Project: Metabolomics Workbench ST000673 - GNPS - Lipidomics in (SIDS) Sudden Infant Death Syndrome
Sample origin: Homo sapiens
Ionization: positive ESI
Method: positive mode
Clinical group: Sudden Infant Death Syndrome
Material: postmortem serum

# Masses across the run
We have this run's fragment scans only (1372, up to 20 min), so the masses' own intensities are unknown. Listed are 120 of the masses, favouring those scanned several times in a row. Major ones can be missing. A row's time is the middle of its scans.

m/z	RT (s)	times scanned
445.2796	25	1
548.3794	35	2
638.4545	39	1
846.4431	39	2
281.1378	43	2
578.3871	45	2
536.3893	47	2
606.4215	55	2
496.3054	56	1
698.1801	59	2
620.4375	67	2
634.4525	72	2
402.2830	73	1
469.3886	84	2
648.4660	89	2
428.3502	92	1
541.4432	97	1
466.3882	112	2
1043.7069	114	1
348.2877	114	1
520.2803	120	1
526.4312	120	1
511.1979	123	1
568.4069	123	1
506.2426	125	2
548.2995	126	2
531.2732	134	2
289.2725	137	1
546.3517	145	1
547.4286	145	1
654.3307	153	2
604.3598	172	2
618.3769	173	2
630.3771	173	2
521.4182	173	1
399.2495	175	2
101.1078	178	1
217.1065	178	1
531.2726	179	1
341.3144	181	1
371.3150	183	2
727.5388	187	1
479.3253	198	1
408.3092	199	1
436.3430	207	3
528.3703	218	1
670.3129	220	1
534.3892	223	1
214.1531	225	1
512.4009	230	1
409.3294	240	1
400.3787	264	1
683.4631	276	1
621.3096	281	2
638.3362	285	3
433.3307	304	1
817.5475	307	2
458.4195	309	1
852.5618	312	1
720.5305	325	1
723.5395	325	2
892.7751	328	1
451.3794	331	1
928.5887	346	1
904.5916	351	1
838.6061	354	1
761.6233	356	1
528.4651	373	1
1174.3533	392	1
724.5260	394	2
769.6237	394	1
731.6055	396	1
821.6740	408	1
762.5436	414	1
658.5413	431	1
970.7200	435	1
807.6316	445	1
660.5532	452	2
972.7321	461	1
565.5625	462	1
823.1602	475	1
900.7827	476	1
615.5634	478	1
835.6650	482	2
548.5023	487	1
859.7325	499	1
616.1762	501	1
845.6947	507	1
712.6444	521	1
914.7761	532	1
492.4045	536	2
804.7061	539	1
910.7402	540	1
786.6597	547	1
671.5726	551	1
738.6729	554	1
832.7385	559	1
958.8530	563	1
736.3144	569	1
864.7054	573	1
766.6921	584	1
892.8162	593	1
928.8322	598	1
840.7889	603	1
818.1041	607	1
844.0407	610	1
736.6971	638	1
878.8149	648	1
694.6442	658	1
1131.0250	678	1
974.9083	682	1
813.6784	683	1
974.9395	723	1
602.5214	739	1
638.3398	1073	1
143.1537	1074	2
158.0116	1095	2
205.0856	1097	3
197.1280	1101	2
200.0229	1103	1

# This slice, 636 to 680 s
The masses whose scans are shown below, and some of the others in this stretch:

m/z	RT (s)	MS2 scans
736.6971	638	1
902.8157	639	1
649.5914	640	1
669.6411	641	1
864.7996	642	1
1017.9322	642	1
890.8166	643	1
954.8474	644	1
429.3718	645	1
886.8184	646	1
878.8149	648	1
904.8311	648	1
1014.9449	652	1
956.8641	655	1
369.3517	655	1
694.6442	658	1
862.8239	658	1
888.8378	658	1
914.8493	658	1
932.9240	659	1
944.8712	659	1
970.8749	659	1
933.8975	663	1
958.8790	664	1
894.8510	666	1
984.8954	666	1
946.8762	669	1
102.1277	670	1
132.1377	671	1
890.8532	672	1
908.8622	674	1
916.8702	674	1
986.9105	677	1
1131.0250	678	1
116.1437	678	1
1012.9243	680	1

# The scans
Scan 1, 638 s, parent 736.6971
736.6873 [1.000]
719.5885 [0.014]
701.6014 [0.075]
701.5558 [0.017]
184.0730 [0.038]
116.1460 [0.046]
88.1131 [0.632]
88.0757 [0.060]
Small ions: 88.1131 C5H14N+, 88.0757 C4H10NO+. Formula candidates: C50H90NO2+ 0.73.

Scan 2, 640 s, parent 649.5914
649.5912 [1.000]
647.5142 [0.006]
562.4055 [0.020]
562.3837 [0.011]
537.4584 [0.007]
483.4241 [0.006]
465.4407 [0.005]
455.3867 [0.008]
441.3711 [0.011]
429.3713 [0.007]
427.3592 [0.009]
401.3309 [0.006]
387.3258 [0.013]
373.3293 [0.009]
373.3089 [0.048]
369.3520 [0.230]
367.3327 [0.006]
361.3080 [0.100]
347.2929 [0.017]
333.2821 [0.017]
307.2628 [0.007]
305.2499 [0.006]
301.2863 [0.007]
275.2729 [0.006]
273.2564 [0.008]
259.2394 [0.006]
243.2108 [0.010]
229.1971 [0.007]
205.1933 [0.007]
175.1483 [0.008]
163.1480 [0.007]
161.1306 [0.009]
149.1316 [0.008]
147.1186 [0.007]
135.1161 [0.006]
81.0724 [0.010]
A weak lead: CE 18:2, C45H76O2, [M+H]+.
Fragment ions:
  243.2108 = C18H27+
  347.2929 = C23H39O2+
  369.3520 = C27H45+
  373.3089 = C25H41O2+
  387.3258 = C26H43O2+
  441.3711 = C30H49O2+
  649.5912 = precursor

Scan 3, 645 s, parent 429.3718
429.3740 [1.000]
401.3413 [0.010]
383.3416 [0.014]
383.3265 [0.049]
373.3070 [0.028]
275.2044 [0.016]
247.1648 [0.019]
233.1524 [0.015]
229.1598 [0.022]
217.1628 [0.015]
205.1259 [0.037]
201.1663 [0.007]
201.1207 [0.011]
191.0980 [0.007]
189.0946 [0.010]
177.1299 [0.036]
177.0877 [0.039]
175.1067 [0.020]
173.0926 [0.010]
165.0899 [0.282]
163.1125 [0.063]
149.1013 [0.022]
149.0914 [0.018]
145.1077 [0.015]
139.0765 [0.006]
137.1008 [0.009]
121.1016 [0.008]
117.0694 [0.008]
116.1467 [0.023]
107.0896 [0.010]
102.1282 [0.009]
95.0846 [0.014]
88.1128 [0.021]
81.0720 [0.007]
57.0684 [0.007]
Small ions: 163.1125 C11H15O+, 149.0914 C5H13N2O3+, 145.1077 C5H13N4O+, 88.1128 C5H14N+.

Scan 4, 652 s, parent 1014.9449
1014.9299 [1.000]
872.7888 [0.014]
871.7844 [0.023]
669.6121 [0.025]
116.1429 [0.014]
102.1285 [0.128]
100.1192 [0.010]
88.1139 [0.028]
Tentative composition C65H124NO6+.
Fragment ions:
  872.7888 = C56H104O6+•

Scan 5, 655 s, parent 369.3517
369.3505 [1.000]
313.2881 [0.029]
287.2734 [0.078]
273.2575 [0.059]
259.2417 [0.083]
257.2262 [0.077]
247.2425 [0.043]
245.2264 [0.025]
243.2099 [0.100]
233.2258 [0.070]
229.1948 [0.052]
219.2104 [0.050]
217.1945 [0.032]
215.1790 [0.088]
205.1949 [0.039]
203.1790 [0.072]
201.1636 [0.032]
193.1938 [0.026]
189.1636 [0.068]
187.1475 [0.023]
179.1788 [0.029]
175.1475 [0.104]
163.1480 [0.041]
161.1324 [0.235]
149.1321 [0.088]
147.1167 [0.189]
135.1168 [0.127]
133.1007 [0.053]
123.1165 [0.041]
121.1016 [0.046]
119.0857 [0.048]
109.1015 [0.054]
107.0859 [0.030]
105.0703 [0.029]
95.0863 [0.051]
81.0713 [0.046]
Composition C27H45+; not identified further.
Fragment ions:
  95.0863 = C7H11+
  105.0703 = C8H9+
  107.0859 = C8H11+
  109.1015 = C8H13+
  119.0857 = C9H11+
  121.1016 = C9H13+
  123.1165 = C9H15+
  133.1007 = C10H13+
  135.1168 = C10H15+
  147.1167 = C11H15+
  149.1321 = C11H17+
  161.1324 = C12H17+
  163.1480 = C12H19+
  175.1475 = C13H19+
  179.1788 = C13H23+
  187.1475 = C14H19+
  189.1636 = C14H21+
  201.1636 = C15H21+
  203.1790 = C15H23+
  205.1949 = C15H25+
  215.1790 = C16H23+
  217.1945 = C16H25+
  219.2104 = C16H27+
  229.1948 = C17H25+
  233.2258 = C17H29+
  243.2099 = C18H27+
  245.2264 = C18H29+
  247.2425 = C18H31+
  257.2262 = C19H29+
  259.2417 = C19H31+
  273.2575 = C20H33+
  287.2734 = C21H35+
  313.2881 = C23H37+
  369.3505 = precursor

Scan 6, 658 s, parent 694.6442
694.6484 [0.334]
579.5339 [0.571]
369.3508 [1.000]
A weak lead: CE 20:2, C47H80O2, [M+NH4]+.
Fragment ions:
  369.3508 = C27H45+
  694.6484 = precursor

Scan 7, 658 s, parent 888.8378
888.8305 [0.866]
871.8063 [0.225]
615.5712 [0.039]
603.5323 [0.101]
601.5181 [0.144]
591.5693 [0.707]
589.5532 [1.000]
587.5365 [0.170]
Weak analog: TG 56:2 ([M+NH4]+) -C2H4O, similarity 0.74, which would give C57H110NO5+.

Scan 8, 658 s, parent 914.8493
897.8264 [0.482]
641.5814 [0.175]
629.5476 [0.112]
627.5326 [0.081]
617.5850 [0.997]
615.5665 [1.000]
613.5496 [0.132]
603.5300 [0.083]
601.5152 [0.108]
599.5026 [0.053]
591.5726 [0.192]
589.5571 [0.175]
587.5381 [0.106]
Composition C59H112NO5+; not identified further. Likely class: Glycerolipids.
Fragment ions:
  587.5381 = C39H71O3+
  589.5571 = C39H73O3+
  591.5726 = C39H75O3+
  617.5850 = C41H77O3+
  629.5476 = C41H73O4+
  897.8264 = C59H109O5+

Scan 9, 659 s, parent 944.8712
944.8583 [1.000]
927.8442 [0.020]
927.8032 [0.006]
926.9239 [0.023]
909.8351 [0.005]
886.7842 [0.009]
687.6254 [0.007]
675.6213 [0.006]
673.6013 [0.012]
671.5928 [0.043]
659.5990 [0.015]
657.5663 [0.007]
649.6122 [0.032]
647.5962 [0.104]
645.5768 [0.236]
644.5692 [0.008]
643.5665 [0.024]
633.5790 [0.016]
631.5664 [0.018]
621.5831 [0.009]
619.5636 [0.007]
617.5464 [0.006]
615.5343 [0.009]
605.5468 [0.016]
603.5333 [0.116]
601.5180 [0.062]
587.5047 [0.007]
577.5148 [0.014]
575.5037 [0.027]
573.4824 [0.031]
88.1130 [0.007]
Tentative composition C60H114NO6+.
Fragment ions:
  575.5037 = C37H67O4+
  601.5180 = C39H69O4+
  603.5333 = C39H71O4+
  631.5664 = C41H75O4+
  633.5790 = C41H77O4+
  643.5665 = C42H75O4+
  647.5962 = C42H79O4+
  649.6122 = C42H81O4+
  659.5990 = C43H79O4+
  927.8442 = C60H111O6+
  944.8583 = precursor

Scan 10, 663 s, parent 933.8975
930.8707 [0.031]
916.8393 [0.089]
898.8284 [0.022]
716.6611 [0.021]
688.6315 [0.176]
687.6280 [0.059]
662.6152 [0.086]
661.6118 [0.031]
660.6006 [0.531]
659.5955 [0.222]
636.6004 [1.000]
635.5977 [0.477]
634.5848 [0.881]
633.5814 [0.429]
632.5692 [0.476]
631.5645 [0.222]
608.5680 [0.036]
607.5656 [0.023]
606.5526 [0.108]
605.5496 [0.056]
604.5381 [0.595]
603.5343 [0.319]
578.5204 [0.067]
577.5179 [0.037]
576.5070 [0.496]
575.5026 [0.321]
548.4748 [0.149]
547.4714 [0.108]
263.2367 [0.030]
Tentative composition C59H117N2O5+. Another ion of the same compound would help confirm this.

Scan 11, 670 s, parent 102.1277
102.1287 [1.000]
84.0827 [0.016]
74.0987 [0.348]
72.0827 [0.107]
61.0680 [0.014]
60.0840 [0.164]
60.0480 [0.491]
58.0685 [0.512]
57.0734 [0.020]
Tentative composition C6H16N+. Some main peaks are unassigned, so the spectrum may be mixed.

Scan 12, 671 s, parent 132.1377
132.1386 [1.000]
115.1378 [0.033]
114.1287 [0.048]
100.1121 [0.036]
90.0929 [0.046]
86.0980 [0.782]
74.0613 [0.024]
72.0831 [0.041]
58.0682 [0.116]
Tentative composition C7H18NO+. This scan alone may not settle the call.

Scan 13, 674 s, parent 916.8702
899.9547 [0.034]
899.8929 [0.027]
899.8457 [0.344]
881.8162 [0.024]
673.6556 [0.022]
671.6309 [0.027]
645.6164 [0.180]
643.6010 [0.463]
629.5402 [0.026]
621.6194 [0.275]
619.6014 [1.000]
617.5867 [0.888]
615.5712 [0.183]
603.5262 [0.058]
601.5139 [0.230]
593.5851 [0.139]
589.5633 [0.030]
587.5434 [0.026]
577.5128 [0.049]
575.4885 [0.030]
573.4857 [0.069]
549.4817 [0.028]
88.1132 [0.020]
Tentative composition C59H114NO5+.
Fragment ions:
  593.5851 = C39H77O3+
  615.5712 = C41H75O3+
  617.5867 = C41H77O3+
  619.6014 = C41H79O3+
  621.6194 = C41H81O3+
  643.6010 = C43H79O3+
  645.6164 = C43H81O3+
  899.8457 = C59H111O5+

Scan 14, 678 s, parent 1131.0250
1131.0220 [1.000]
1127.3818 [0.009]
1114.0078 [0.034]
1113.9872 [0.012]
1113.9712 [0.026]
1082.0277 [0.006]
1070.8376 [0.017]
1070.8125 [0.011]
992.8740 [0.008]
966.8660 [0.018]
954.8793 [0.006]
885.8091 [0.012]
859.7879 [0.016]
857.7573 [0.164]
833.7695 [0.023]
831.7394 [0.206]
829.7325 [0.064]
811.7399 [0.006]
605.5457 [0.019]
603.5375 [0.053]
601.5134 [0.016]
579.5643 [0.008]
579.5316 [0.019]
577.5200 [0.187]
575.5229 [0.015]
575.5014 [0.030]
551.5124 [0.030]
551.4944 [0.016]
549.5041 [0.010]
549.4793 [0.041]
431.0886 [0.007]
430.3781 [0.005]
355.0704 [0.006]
C71H136NO8+; most likely C71H132O8 as [M+NH4]+. No structure assigned. Likely class: Glycerolipids.
Fragment ions:
  829.7325 = C53H97O6+
  831.7394 = C53H99O6+
  857.7573 = C55H101O6+
  885.8091 = C54H109O8+
  966.8660 = C59H116NO8+
  1114.0078 = C71H133O8+
  1131.0220 = precursor

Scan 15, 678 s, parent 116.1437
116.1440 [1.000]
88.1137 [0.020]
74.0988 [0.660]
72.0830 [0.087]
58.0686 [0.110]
Tentative composition C7H18N+.

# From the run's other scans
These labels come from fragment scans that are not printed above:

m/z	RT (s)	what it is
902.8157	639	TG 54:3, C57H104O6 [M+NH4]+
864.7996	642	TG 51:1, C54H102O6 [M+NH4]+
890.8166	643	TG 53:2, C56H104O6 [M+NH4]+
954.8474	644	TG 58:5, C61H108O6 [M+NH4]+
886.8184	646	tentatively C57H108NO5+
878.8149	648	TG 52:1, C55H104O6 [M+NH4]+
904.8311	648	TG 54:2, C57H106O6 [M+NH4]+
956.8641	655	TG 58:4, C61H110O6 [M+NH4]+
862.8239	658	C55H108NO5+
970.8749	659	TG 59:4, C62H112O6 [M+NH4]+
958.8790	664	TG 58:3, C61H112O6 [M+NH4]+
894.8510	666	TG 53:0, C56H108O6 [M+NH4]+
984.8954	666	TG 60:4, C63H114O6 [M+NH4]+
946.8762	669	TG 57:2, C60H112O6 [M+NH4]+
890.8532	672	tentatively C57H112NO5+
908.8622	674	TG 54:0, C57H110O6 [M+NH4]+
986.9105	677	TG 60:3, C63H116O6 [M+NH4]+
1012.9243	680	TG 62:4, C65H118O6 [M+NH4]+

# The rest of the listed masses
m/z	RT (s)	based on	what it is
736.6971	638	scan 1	unlabelled
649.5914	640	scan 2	tentatively CE 18:2, C45H76O2 [M+H]+
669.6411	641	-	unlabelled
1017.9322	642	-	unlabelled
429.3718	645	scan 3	unlabelled
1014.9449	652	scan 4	tentatively C65H124NO6+
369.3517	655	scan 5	C27H45+
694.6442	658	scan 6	tentatively CE 20:2, C47H80O2 [M+NH4]+
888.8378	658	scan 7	unlabelled
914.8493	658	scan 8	C59H112NO5+
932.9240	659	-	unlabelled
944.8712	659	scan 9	tentatively C60H114NO6+
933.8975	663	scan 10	tentatively C59H117N2O5+
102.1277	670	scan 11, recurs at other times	tentatively C6H16N+ (the spectrum may be mixed) (perhaps background, or a peak's tail)
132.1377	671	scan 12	tentatively C7H18NO+
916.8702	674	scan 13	tentatively C59H114NO5+
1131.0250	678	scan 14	probably C71H132O8 [M+NH4]+
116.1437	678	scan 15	tentatively C7H18N+